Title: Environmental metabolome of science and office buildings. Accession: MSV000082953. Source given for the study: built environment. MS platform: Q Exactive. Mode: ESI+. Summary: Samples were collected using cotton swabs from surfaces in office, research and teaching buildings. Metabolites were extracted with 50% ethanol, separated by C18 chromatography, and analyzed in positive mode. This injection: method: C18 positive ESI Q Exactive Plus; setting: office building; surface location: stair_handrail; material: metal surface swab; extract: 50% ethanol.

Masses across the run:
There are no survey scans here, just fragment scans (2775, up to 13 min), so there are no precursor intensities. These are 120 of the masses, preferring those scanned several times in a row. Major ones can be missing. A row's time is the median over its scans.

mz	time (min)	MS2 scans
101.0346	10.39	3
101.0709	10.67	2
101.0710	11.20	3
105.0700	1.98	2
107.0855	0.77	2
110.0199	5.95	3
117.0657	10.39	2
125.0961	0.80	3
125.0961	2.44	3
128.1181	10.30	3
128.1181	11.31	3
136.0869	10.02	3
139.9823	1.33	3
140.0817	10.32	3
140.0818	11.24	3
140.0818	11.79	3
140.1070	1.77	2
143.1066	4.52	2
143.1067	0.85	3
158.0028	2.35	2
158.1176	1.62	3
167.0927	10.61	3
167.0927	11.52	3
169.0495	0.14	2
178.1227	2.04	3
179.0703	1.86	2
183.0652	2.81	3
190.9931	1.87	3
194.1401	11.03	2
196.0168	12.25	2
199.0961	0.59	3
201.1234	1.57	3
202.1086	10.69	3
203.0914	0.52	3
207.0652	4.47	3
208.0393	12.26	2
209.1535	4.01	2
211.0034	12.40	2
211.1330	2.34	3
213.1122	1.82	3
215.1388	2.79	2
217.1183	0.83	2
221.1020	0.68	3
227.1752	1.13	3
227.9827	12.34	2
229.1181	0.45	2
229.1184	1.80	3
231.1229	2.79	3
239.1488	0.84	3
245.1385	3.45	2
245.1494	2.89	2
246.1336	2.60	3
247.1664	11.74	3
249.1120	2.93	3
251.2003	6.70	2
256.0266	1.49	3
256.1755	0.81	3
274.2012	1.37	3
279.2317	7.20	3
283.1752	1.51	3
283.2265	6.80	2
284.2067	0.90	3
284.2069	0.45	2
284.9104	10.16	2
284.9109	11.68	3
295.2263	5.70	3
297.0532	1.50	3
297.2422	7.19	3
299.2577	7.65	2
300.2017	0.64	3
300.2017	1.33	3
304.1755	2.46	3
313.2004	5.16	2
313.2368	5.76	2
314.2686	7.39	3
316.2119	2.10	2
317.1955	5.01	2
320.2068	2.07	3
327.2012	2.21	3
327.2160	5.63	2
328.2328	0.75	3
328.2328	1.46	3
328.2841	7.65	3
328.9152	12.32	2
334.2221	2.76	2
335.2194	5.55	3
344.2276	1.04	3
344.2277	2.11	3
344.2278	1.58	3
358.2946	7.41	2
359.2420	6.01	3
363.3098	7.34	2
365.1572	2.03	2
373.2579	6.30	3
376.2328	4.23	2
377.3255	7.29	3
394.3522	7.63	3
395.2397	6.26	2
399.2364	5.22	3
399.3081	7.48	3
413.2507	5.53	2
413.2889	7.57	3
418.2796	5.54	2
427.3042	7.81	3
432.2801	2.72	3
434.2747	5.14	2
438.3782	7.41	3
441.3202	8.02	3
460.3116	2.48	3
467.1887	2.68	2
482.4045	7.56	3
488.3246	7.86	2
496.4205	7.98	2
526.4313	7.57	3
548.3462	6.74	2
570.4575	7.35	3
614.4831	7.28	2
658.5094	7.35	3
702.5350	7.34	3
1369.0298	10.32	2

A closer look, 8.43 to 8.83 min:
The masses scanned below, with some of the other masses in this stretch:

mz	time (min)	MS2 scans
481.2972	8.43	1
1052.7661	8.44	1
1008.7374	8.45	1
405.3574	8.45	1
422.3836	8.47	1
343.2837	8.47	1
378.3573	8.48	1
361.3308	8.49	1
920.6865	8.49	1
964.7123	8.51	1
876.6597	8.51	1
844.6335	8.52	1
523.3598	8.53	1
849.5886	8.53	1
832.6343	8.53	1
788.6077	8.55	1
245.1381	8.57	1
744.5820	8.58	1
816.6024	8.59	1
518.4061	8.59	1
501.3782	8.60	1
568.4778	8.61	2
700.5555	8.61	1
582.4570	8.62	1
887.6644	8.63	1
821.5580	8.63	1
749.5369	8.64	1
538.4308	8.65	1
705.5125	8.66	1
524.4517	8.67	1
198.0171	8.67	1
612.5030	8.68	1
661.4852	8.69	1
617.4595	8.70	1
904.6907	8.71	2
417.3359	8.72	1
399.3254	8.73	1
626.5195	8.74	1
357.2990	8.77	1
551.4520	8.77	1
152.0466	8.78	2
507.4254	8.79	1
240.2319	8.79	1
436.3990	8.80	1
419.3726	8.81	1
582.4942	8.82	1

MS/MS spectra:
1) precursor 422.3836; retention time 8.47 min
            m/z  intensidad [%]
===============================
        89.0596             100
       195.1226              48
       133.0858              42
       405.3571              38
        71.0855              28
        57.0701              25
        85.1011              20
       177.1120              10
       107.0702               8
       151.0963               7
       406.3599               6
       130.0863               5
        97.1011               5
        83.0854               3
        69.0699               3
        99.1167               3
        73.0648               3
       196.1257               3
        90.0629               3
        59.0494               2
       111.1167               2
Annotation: Likely 2-[2-[2-(2-pentadecoxyethoxy)ethoxy]ethoxy]ethanol, CCCCCCCCCCCCCCCOCCOCCOCCOCCO or a close isomer (C23H48O5, [M+NH4]+). Class: Organooxygen compounds.
Peak formulas, by exact mass:
- m/z 405.3571 C23H49O5+ loss of NH3
- m/z 195.1226 C8H19O5+
- m/z 151.0963 C6H15O4+
- m/z 107.0702 C4H11O3+
- m/z 97.1011 C7H13+
- m/z 85.1011 C6H13+
- m/z 71.0855 C5H11+
- m/z 57.0701 C4H9+

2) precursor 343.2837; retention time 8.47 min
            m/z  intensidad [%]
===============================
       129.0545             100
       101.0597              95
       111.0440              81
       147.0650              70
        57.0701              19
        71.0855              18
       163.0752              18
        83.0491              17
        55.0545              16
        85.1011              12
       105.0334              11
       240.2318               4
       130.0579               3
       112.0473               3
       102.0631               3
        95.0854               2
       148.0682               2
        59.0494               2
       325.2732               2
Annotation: Ion C20H39O4+, likely [M+H]+ of C20H38O4; structure open.
Ranked candidates for C20H38O4 [M+H]+:
- 6-oxo-6-tetradecoxyhexanoic acid, CCCCCCCCCCCCCCOC(=O)CCCCC(=O)O 0.45
- 6-(12-methyltridecoxy)-6-oxohexanoic acid, CC(C)CCCCCCCCCCCOC(=O)CCCCC(=O)O 0.05
- other 0.50
Peak formulas, by exact mass:
- m/z 147.0650 C6H11O4+
- m/z 129.0545 C6H9O3+
- m/z 111.0440 C6H7O2+
- m/z 105.0334 C7H5O+
- m/z 101.0597 C5H9O2+
- m/z 85.1011 C6H13+
- m/z 83.0491 C5H7O+
- m/z 71.0855 C5H11+
- m/z 57.0701 C4H9+
- m/z 55.0545 C4H7+

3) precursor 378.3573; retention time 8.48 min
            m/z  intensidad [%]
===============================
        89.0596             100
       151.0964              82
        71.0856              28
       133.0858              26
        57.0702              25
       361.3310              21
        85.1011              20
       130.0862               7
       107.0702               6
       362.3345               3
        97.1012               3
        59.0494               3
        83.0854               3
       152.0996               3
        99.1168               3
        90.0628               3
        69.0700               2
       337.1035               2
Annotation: [M+NH4]+ of C21H44O4; a weak lead is 2-[2-(2-pentadecoxyethoxy)ethoxy]ethanol, CCCCCCCCCCCCCCCOCCOCCOCCO or something close to it.
Peak formulas, by exact mass:
- m/z 361.3310 C21H45O4+ loss of NH3
- m/z 151.0964 C6H15O4+
- m/z 107.0702 C4H11O3+
- m/z 85.1011 C6H13+
- m/z 71.0856 C5H11+
- m/z 57.0702 C4H9+

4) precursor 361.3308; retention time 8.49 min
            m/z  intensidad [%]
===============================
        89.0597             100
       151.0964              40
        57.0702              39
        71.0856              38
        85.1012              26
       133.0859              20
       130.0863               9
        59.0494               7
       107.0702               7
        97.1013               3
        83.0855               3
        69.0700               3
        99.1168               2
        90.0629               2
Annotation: Elutes with scan 3, and the two masses fit one molecule, C21H44O4, as [M+NH4]+ there and [M+H]+ here. [M+H]+ of C21H44O4; a weak lead is 2-[2-(2-pentadecoxyethoxy)ethoxy]ethanol, CCCCCCCCCCCCCCCOCCOCCOCCO or something close to it.
Peak formulas, by exact mass:
- m/z 151.0964 C6H15O4+
- m/z 107.0702 C4H11O3+
- m/z 85.1012 C6H13+
- m/z 71.0856 C5H11+
- m/z 59.0494 C3H7O+
- m/z 57.0702 C4H9+

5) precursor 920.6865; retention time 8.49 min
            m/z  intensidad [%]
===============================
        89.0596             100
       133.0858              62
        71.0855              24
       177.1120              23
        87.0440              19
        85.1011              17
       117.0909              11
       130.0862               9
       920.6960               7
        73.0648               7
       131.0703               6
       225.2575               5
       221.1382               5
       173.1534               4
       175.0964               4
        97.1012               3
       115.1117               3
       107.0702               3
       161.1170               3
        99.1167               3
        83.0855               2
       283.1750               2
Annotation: [M+NH4]+ of C46H94O16; a weak lead is CCCCCCCCCCCCCCCCOCCOCCOCCOCCOCCOCCOCCOCCOCCOCCOCCOCCOCCOCCOCCO or something close to it.
Ranked candidates for C46H94O16 [M+NH4]+:
- CCCCCCCCCCCCCCCCOCCOCCOCCOCCOCCOCCOCCOCCOCCOCCOCCOCCOCCOCCOCCO 0.37
- other 0.63
Peak formulas, by exact mass:
- m/z 920.6960 C46H98NO16+ (precursor)
- m/z 225.2575 C16H33+
- m/z 221.1382 C10H21O5+
- m/z 177.1120 C8H17O4+
- m/z 133.0858 C6H13O3+
- m/z 131.0703 C6H11O3+
- m/z 117.0909 C6H13O2+
- m/z 89.0596 C4H9O2+
- m/z 87.0440 C4H7O2+
- m/z 85.1011 C6H13+
- m/z 73.0648 C4H9O+
- m/z 71.0855 C5H11+

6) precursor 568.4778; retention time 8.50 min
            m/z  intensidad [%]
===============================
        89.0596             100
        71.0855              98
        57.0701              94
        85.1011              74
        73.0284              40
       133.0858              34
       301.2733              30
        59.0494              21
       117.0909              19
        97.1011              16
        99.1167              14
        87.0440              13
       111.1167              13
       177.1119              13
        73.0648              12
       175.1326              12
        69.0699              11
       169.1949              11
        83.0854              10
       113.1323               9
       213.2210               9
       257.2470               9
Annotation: Ion C30H66NO8+, likely [M+NH4]+ of C30H62O8; structure open.
Ranked candidates for C30H62O8 [M+NH4]+:
- CCCCCCCCCCCCCOCC(C)OCC(C)OCC(C)OCCOCCOCCOCCO 0.20
- CCCCCCCCCCCCCOCCOCCOCCOCCOCCOCCOCCOC(C)C 0.05
- other 0.75
Peak formulas, by exact mass:
- m/z 301.2733 C18H37O3+
- m/z 257.2470 C16H33O2+
- m/z 213.2210 C14H29O+
- m/z 175.1326 C9H19O3+
- m/z 169.1949 C12H25+
- m/z 117.0909 C6H13O2+
- m/z 113.1323 C8H17+
- m/z 111.1167 C8H15+
- m/z 99.1167 C7H15+
- m/z 97.1011 C7H13+
- m/z 87.0440 C4H7O2+
- m/z 85.1011 C6H13+
- m/z 83.0854 C6H11+
- m/z 73.0648 C4H9O+
- m/z 73.0284 C3H5O2+
- m/z 71.0855 C5H11+
- m/z 69.0699 C5H9+
- m/z 59.0494 C3H7O+
- m/z 57.0701 C4H9+

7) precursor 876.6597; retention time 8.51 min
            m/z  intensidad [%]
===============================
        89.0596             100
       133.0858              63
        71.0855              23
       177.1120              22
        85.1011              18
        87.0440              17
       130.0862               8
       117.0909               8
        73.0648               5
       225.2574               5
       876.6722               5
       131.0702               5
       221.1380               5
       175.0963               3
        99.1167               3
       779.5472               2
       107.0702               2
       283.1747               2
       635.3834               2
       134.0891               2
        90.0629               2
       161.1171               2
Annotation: [M+NH4]+ of C44H90O15; a weak lead is CCCCCCCCCCCCCCCCOCCOCCOCCOCCOCCOCCOCCOCCOCCOCCOCCOCCOCCOCCO or something close to it.
Ranked candidates for C44H90O15 [M+NH4]+:
- CCCCCCCCCCCCCCCCOCCOCCOCCOCCOCCOCCOCCOCCOCCOCCOCCOCCOCCOCCO 0.43
- other 0.57
Peak formulas, by exact mass:
- m/z 225.2574 C16H33+
- m/z 221.1380 C10H21O5+
- m/z 177.1120 C8H17O4+
- m/z 133.0858 C6H13O3+
- m/z 131.0702 C6H11O3+
- m/z 117.0909 C6H13O2+
- m/z 89.0596 C4H9O2+
- m/z 87.0440 C4H7O2+
- m/z 85.1011 C6H13+
- m/z 73.0648 C4H9O+
- m/z 71.0855 C5H11+

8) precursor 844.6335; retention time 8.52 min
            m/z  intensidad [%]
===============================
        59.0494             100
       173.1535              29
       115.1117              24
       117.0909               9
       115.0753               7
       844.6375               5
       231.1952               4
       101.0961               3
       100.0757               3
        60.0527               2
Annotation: Small ions: 173.1535 C10H21O2+, 117.0909 C6H13O2+, 115.1117 C7H15O+, 115.0753 C6H11O2+, 59.0494 C3H7O+.

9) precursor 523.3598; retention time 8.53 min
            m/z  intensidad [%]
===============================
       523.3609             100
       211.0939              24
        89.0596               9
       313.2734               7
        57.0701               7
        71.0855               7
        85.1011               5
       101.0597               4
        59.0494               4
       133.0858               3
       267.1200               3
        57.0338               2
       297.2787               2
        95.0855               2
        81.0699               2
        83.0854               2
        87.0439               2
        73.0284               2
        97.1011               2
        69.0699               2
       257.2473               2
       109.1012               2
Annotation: Tentative composition C28H52NaO7+.
Peak formulas, by exact mass:
- m/z 523.3609 C28H52NaO7+ (precursor)
- m/z 313.2734 C19H37O3+
- m/z 297.2787 C19H37O2+
- m/z 267.1200 C12H20NaO5+
- m/z 257.2473 C16H33O2+
- m/z 211.0939 C9H16NaO4+
- m/z 109.1012 C8H13+
- m/z 101.0597 C5H9O2+
- m/z 97.1011 C7H13+
- m/z 95.0855 C7H11+
- m/z 87.0439 C4H7O2+
- m/z 85.1011 C6H13+
- m/z 83.0854 C6H11+
- m/z 81.0699 C6H9+
- m/z 73.0284 C3H5O2+
- m/z 71.0855 C5H11+
- m/z 69.0699 C5H9+
- m/z 59.0494 C3H7O+
- m/z 57.0701 C4H9+
- m/z 57.0338 C3H5O+

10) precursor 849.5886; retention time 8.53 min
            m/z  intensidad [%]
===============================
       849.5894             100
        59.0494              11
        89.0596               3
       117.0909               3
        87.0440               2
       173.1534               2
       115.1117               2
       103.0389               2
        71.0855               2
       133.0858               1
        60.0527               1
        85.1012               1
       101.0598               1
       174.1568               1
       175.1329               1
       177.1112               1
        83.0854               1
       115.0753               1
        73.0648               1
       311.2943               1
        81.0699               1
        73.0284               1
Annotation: Small ions: 173.1534 C10H21O2+, 133.0858 C6H13O3+, 117.0909 C6H13O2+, 115.1117 C7H15O+, 115.0753 C6H11O2+, 103.0389 C4H7O3+, 101.0598 C5H9O2+, 89.0596 C4H9O2+, 87.0440 C4H7O2+, 85.1012 C6H13+, 83.0854 C6H11+, 73.0648 C4H9O+, 71.0855 C5H11+, 59.0494 C3H7O+. Often a marker: 89.0596 (polyethylene glycol unit); isomers are possible.

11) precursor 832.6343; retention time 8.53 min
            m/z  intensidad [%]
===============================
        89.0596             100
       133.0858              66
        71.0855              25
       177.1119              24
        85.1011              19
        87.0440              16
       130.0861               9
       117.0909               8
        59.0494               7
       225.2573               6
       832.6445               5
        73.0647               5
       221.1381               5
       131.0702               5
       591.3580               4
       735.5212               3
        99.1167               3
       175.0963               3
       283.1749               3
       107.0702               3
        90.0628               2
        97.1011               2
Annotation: Ion C42H90NO14+, likely [M+NH4]+ of C42H86O14; structure open.
Peak formulas, by exact mass:
- m/z 832.6445 C42H90NO14+ (precursor)
- m/z 591.3580 C26H55O14+
- m/z 225.2573 C16H33+
- m/z 221.1381 C10H21O5+
- m/z 177.1119 C8H17O4+
- m/z 133.0858 C6H13O3+
- m/z 131.0702 C6H11O3+
- m/z 117.0909 C6H13O2+
- m/z 89.0596 C4H9O2+
- m/z 87.0440 C4H7O2+
- m/z 85.1011 C6H13+
- m/z 73.0647 C4H9O+
- m/z 71.0855 C5H11+
- m/z 59.0494 C3H7O+

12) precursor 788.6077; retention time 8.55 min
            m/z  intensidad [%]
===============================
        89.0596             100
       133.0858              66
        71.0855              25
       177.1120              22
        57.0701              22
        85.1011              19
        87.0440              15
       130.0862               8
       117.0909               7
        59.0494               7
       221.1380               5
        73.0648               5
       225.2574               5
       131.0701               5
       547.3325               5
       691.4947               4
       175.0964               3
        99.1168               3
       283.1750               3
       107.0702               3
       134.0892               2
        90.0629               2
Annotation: [M+NH4]+ of C40H82O13; a weak lead is CCCCCCCCCCCCCCCCOCCOCCOCCOCCOCCOCCOCCOCCOCCOCCOCCOCCO or something close to it.
Ranked candidates for C40H82O13 [M+NH4]+:
- CCCCCCCCCCCCCCCCOCCOCCOCCOCCOCCOCCOCCOCCOCCOCCOCCOCCO 0.38
- CCCCCCCCC(CCCCCC)COCCOCCOCCOCCOCCOCCOCCOCCOCCOCCOCCOCCO 0.05
- CCCCCCCCCCCCC(CC)COCCOCCOCCOCCOCCOCCOCCOCCOCCOCCOCCOCCO 0.04
- other 0.53
Peak formulas, by exact mass:
- m/z 547.3325 C24H51O13+
- m/z 225.2574 C16H33+
- m/z 221.1380 C10H21O5+
- m/z 177.1120 C8H17O4+
- m/z 133.0858 C6H13O3+
- m/z 131.0701 C6H11O3+
- m/z 117.0909 C6H13O2+
- m/z 89.0596 C4H9O2+
- m/z 87.0440 C4H7O2+
- m/z 85.1011 C6H13+
- m/z 73.0648 C4H9O+
- m/z 71.0855 C5H11+
- m/z 59.0494 C3H7O+
- m/z 57.0701 C4H9+

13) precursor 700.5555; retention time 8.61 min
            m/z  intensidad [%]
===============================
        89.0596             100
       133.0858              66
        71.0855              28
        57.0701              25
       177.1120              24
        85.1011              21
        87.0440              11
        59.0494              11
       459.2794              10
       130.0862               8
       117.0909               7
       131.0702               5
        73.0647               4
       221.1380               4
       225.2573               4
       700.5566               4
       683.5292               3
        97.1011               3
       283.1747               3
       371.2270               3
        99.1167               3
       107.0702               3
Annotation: [M+NH4]+ of C36H74O11; a weak lead is CCCCCCCCCCCCCCCCOCCOCCOCCOCCOCCOCCOCCOCCOCCOCCO or something close to it.
Ranked candidates for C36H74O11 [M+NH4]+:
- CCCCCCCCCCCCCCCCOCCOCCOCCOCCOCCOCCOCCOCCOCCOCCO 0.40
- other 0.60
Peak formulas, by exact mass:
- m/z 700.5566 C36H78NO11+ (precursor)
- m/z 459.2794 C20H43O11+
- m/z 225.2573 C16H33+
- m/z 221.1380 C10H21O5+
- m/z 177.1120 C8H17O4+
- m/z 133.0858 C6H13O3+
- m/z 131.0702 C6H11O3+
- m/z 117.0909 C6H13O2+
- m/z 89.0596 C4H9O2+
- m/z 87.0440 C4H7O2+
- m/z 85.1011 C6H13+
- m/z 73.0647 C4H9O+
- m/z 71.0855 C5H11+
- m/z 59.0494 C3H7O+
- m/z 57.0701 C4H9+

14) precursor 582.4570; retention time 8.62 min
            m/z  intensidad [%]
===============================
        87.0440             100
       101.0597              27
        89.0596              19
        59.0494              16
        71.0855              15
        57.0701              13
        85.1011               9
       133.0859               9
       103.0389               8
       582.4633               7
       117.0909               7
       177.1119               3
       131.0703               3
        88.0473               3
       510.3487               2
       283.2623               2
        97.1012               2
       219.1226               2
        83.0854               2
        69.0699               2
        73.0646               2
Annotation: Ion C30H64NO9+, likely [M+NH4]+ of C30H60O9; structure open.
Ranked candidates for C30H60O9 [M+NH4]+:
- CCCCCCCCCCCCCCOCCOCCOCCOCCOCCOCCOCCOC(C)=O (in silico) 0.17
- other 0.83
Peak formulas, by exact mass:
- m/z 582.4633 C30H64NO9+ (precursor)
- m/z 133.0859 C6H13O3+
- m/z 117.0909 C6H13O2+
- m/z 103.0389 C4H7O3+
- m/z 101.0597 C5H9O2+
- m/z 89.0596 C4H9O2+
- m/z 87.0440 C4H7O2+
- m/z 85.1011 C6H13+
- m/z 71.0855 C5H11+
- m/z 59.0494 C3H7O+
- m/z 57.0701 C4H9+

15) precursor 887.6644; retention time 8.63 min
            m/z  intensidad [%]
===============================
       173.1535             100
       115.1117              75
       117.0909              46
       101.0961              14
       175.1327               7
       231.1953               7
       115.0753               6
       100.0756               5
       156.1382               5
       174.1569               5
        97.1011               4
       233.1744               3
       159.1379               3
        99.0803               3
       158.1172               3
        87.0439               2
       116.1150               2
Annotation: Tentative composition C46H95O15+. This ion alone may not settle the call.
Peak formulas, by exact mass:
- m/z 231.1953 C13H27O3+
- m/z 175.1327 C9H19O3+
- m/z 173.1535 C10H21O2+
- m/z 117.0909 C6H13O2+
- m/z 115.1117 C7H15O+
- m/z 115.0753 C6H11O2+
- m/z 101.0961 C6H13O+

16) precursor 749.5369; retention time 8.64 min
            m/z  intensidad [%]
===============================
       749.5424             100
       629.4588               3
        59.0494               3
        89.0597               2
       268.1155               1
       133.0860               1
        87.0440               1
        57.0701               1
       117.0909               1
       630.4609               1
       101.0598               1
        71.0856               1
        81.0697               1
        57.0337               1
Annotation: Ion C38H78NaO12+, likely [M+Na]+ of C38H78O12; structure open. This ion alone may not settle the call.
Peak formulas, by exact mass:
- m/z 749.5424 C38H78NaO12+ (precursor)
- m/z 629.4588 C33H66NaO9+
- m/z 133.0860 C6H13O3+
- m/z 117.0909 C6H13O2+
- m/z 101.0598 C5H9O2+
- m/z 89.0597 C4H9O2+
- m/z 87.0440 C4H7O2+
- m/z 81.0697 C6H9+
- m/z 71.0856 C5H11+
- m/z 59.0494 C3H7O+
- m/z 57.0701 C4H9+
- m/z 57.0337 C3H5O+

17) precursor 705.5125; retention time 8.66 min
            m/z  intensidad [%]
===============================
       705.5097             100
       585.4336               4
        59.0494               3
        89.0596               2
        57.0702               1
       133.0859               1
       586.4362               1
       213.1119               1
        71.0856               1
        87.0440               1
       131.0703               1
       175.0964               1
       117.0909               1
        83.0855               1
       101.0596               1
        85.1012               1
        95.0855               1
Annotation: Elutes with scan 13, and the two masses fit one molecule, C36H74O11, as [M+NH4]+ there and [M+Na]+ here. So this ion is probably C36H74NaO11+.
Peak formulas, by exact mass:
- m/z 705.5097 C36H74NaO11+ (precursor)
- m/z 213.1119 C11H17O4+
- m/z 175.0964 C8H15O4+
- m/z 133.0859 C6H13O3+
- m/z 131.0703 C6H11O3+
- m/z 117.0909 C6H13O2+
- m/z 101.0596 C5H9O2+
- m/z 95.0855 C7H11+
- m/z 89.0596 C4H9O2+
- m/z 87.0440 C4H7O2+
- m/z 85.1012 C6H13+
- m/z 83.0855 C6H11+
- m/z 71.0856 C5H11+
- m/z 59.0494 C3H7O+
- m/z 57.0702 C4H9+

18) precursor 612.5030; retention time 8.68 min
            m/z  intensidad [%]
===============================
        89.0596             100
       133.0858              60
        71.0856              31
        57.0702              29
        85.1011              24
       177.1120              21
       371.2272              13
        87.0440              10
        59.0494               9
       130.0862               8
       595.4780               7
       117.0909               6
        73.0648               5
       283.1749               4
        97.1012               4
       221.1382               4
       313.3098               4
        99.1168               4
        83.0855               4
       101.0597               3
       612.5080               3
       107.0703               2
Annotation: [M+NH4]+ of C32H66O9; a weak lead is CCCCCCCCCCCCCCCCOCCOCCOCCOCCOCCOCCOCCOCCO or something close to it.
Peak formulas, by exact mass:
- m/z 612.5080 C32H70NO9+ (precursor)
- m/z 595.4780 C32H67O9+ loss of NH3
- m/z 371.2272 C16H35O9+
- m/z 283.1749 C12H27O7+
- m/z 117.0909 C6H13O2+
- m/z 97.1012 C7H13+
- m/z 87.0440 C4H7O2+
- m/z 85.1011 C6H13+
- m/z 73.0648 C4H9O+
- m/z 71.0856 C5H11+
- m/z 59.0494 C3H7O+
- m/z 57.0702 C4H9+

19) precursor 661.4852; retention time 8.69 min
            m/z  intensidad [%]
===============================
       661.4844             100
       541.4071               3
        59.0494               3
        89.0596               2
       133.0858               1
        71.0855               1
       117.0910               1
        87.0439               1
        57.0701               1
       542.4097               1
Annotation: Tentative composition C34H70NaO10+.
Peak formulas, by exact mass:
- m/z 661.4844 C34H70NaO10+ (precursor)
- m/z 541.4071 C29H58NaO7+
- m/z 117.0910 C6H13O2+
- m/z 87.0439 C4H7O2+
- m/z 71.0855 C5H11+
- m/z 59.0494 C3H7O+
- m/z 57.0701 C4H9+

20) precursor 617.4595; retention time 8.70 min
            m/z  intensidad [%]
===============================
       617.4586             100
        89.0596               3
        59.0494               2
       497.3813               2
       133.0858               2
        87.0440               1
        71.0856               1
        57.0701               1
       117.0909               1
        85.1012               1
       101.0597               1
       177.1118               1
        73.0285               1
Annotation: Comes out with scan 18, and the two masses fit one molecule, C32H66O9, as [M+NH4]+ there and [M+Na]+ here. The ion is then C32H66NaO9+.
Ranked candidates for C32H66O9 [M+Na]+:
- CCCCCCCCCCCCCCCCOCCOCCOCCOCCOCCOCCOCCOCCO 0.49
- CCCCCCCCCCCCCOCC(C)OCC(C)OCC(C)OCCOCCOCCOCCOCCO 0.03
- other 0.48
Peak formulas, by exact mass:
- m/z 617.4586 C32H66NaO9+ (precursor)
- m/z 497.3813 C27H54NaO6+
- m/z 117.0909 C6H13O2+
- m/z 101.0597 C5H9O2+
- m/z 87.0440 C4H7O2+
- m/z 85.1012 C6H13+
- m/z 73.0285 C3H5O2+
- m/z 71.0856 C5H11+
- m/z 59.0494 C3H7O+
- m/z 57.0701 C4H9+

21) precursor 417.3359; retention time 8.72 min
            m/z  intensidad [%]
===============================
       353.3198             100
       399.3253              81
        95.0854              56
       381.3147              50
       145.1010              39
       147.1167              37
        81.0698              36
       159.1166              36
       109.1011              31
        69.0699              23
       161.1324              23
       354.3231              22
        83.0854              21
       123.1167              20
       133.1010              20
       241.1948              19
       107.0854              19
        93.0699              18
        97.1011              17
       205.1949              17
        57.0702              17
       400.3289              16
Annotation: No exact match. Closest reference: Deoxycholic acid, CC(CCC(=O)O)C1CCC2C3CCC4CC(O)CCC4(C)C3CC(O)C12C ([M+H-H2O]+ 375.2894), shifted by +42.0470 (+C3H6). Ion formula C27H45O3+. The formula is firmer than the structure.
Peak formulas, by exact mass:
- m/z 399.3253 C27H43O2+ loss of H2O
- m/z 381.3147 C27H41O+ loss of 2 H2O
- m/z 353.3198 C26H41+ loss of CH2O2 + H2O
- m/z 205.1949 C15H25+
- m/z 161.1324 C12H17+
- m/z 159.1166 C12H15+
- m/z 147.1167 C11H15+
- m/z 145.1010 C11H13+
- m/z 133.1010 C10H13+
- m/z 123.1167 C9H15+
- m/z 109.1011 C8H13+
- m/z 107.0854 C8H11+
- m/z 97.1011 C7H13+
- m/z 95.0854 C7H11+
- m/z 93.0699 C7H9+
- m/z 83.0854 C6H11+
- m/z 81.0698 C6H9+
- m/z 69.0699 C5H9+

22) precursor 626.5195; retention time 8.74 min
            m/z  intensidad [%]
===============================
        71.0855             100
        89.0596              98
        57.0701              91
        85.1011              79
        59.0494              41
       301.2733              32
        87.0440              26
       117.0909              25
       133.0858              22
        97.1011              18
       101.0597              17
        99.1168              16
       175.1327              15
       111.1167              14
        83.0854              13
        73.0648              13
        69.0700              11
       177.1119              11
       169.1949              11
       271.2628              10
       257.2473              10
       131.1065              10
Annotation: [M+NH4]+ of C33H68O9; a weak lead is CCCCCCCCCCCCCCOCC(C)OCC(C)OCC(C)OCCOCCOCCOCCOCCO or something close to it.
Peak formulas, by exact mass:
- m/z 301.2733 C18H37O3+
- m/z 271.2628 C17H35O2+
- m/z 257.2473 C16H33O2+
- m/z 175.1327 C9H19O3+
- m/z 169.1949 C12H25+
- m/z 131.1065 C7H15O2+
- m/z 117.0909 C6H13O2+
- m/z 111.1167 C8H15+
- m/z 101.0597 C5H9O2+
- m/z 99.1168 C7H15+
- m/z 97.1011 C7H13+
- m/z 87.0440 C4H7O2+
- m/z 85.1011 C6H13+
- m/z 83.0854 C6H11+
- m/z 73.0648 C4H9O+
- m/z 71.0855 C5H11+
- m/z 69.0700 C5H9+
- m/z 59.0494 C3H7O+
- m/z 57.0701 C4H9+

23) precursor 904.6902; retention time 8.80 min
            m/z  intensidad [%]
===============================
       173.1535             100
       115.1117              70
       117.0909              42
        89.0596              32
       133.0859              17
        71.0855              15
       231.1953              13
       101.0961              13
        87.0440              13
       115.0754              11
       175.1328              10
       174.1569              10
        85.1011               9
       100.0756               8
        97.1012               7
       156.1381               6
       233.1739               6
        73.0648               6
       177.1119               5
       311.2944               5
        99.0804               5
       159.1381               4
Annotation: Tentative composition C46H98NO15+.
Ranked candidates for C46H94O15 [M+NH4]+:
- CCCCOCC(C)OCC(C)OCC(C)OCC(C)OCC(C)OCC(C)OCC(C)OCC(C)OCC(C)OCC(C)OCC(C)OCC(C)OCC(C)OCC(C)O 0.43
- CCCCOC(C)COC(C)COC(C)COC(C)COC(C)COC(C)COC(C)COC(C)COC(C)COC(C)COC(C)COC(C)COC(C)COC(C)CO 0.09
- other 0.48
Peak formulas, by exact mass:
- m/z 311.2944 C20H39O2+
- m/z 233.1739 C12H25O4+
- m/z 231.1953 C13H27O3+
- m/z 177.1119 C8H17O4+
- m/z 175.1328 C9H19O3+
- m/z 173.1535 C10H21O2+
- m/z 159.1381 C9H19O2+
- m/z 156.1381 C9H18NO+
- m/z 133.0859 C6H13O3+
- m/z 117.0909 C6H13O2+
- m/z 115.1117 C7H15O+
- m/z 115.0754 C6H11O2+
- m/z 101.0961 C6H13O+
- m/z 99.0804 C6H11O+
- m/z 97.1012 C7H13+
- m/z 89.0596 C4H9O2+
- m/z 87.0440 C4H7O2+
- m/z 85.1011 C6H13+
- m/z 73.0648 C4H9O+
- m/z 71.0855 C5H11+

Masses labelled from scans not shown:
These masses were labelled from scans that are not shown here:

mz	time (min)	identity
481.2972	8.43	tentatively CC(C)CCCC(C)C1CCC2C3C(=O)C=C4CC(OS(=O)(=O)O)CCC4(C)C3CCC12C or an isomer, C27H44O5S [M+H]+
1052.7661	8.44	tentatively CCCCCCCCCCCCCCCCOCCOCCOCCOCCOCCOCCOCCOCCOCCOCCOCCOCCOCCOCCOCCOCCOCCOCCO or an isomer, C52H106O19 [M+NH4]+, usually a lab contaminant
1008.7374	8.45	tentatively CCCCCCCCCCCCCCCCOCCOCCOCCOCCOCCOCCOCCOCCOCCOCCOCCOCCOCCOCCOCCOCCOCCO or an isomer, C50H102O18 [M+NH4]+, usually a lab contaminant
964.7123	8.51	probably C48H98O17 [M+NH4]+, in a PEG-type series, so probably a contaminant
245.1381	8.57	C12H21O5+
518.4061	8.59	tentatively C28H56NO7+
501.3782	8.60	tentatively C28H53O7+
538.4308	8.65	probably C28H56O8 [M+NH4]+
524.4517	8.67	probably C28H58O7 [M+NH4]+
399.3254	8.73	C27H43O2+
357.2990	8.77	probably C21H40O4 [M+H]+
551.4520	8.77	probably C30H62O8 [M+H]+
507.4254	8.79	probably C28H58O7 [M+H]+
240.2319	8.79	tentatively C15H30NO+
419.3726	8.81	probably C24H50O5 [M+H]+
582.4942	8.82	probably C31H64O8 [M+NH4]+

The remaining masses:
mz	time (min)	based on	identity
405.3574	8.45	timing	probably [M+H]+ of the molecule that gives 422.3836 (C23H48O5), usually a lab contaminant
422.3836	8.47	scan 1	likely 2-[2-[2-(2-pentadecoxyethoxy)ethoxy]ethoxy]ethanol or an isomer, C23H48O5 [M+NH4]+, usually a lab contaminant
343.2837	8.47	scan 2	probably C20H38O4 [M+H]+
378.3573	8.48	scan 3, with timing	probably [M+NH4]+ of the molecule that gives 361.3308 (tentatively 2-[2-(2-pentadecoxyethoxy)ethoxy]ethanol or an isomer), usually a lab contaminant
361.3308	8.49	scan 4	tentatively 2-[2-(2-pentadecoxyethoxy)ethoxy]ethanol or an isomer, C21H44O4 [M+H]+, usually a lab contaminant
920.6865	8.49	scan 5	tentatively CCCCCCCCCCCCCCCCOCCOCCOCCOCCOCCOCCOCCOCCOCCOCCOCCOCCOCCOCCOCCO or an isomer, C46H94O16 [M+NH4]+, usually a lab contaminant
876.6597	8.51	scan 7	tentatively CCCCCCCCCCCCCCCCOCCOCCOCCOCCOCCOCCOCCOCCOCCOCCOCCOCCOCCOCCO or an isomer, C44H90O15 [M+NH4]+, usually a lab contaminant
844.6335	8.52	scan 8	unlabelled
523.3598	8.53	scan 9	tentatively C28H52NaO7+
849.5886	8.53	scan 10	unlabelled
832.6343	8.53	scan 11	probably C42H86O14 [M+NH4]+, in a PEG-type series, so probably a contaminant
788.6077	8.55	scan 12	tentatively CCCCCCCCCCCCCCCCOCCOCCOCCOCCOCCOCCOCCOCCOCCOCCOCCOCCO or an isomer, C40H82O13 [M+NH4]+, usually a lab contaminant
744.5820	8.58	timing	probably [M+NH4]+ of the molecule that gives 749.5369 (C38H78O12)
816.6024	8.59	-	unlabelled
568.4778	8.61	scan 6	probably C30H62O8 [M+NH4]+
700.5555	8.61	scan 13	tentatively CCCCCCCCCCCCCCCCOCCOCCOCCOCCOCCOCCOCCOCCOCCOCCO or an isomer, C36H74O11 [M+NH4]+, usually a lab contaminant
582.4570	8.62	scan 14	probably C30H60O9 [M+NH4]+
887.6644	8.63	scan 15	tentatively C46H95O15+
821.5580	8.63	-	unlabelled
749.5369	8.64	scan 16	probably C38H78O12 [M+Na]+
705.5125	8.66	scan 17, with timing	probably [M+Na]+ of the molecule that gives 700.5555 (C36H74O11), usually a lab contaminant
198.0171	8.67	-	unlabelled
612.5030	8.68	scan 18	tentatively CCCCCCCCCCCCCCCCOCCOCCOCCOCCOCCOCCOCCOCCO or an isomer, C32H66O9 [M+NH4]+, usually a lab contaminant
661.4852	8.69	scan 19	tentatively C34H70NaO10+
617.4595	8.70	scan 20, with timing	probably [M+Na]+ of the molecule that gives 612.5030 (tentatively CCCCCCCCCCCCCCCCOCCOCCOCCOCCOCCOCCOCCOCCO or an isomer), usually a lab contaminant
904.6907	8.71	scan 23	tentatively C46H98NO15+
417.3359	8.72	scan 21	C27H45O3+
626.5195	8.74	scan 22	tentatively CCCCCCCCCCCCCCOCC(C)OCC(C)OCC(C)OCCOCCOCCOCCOCCO or an isomer, C33H68O9 [M+NH4]+, usually a lab contaminant
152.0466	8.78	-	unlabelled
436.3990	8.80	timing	probably [M+NH4]+ of the molecule that gives 419.3726 (C24H50O5)

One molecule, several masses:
- At 8.47 min, 2 masses probably come from one molecule, likely 2-[2-[2-(2-pentadecoxyethoxy)ethoxy]ethoxy]ethanol or an isomer (C23H48O5), usually a lab contaminant: 422.3836 [M+NH4]+ and 405.3574 [M+H]+.
- At 8.49 min, 2 masses probably come from one molecule, tentatively 2-[2-(2-pentadecoxyethoxy)ethoxy]ethanol or an isomer (C21H44O4), usually a lab contaminant: 361.3308 [M+H]+ and 378.3573 [M+NH4]+.
- At 8.61 min, 2 masses probably come from one molecule, tentatively CCCCCCCCCCCCCCCCOCCOCCOCCOCCOCCOCCOCCOCCOCCOCCO or an isomer (C36H74O11), usually a lab contaminant: 700.5555 [M+NH4]+ and 705.5125 [M+Na]+.
- At 8.64 min, 2 masses probably come from one molecule, C38H78O12: 749.5369 [M+Na]+ and 744.5820 [M+NH4]+.
- At 8.68 min, 2 masses probably come from one molecule, tentatively CCCCCCCCCCCCCCCCOCCOCCOCCOCCOCCOCCOCCOCCO or an isomer (C32H66O9), usually a lab contaminant: 612.5030 [M+NH4]+ and 617.4595 [M+Na]+.
- At 8.81 min, 2 masses probably come from one molecule, C24H50O5: 419.3726 [M+H]+ and 436.3990 [M+NH4]+.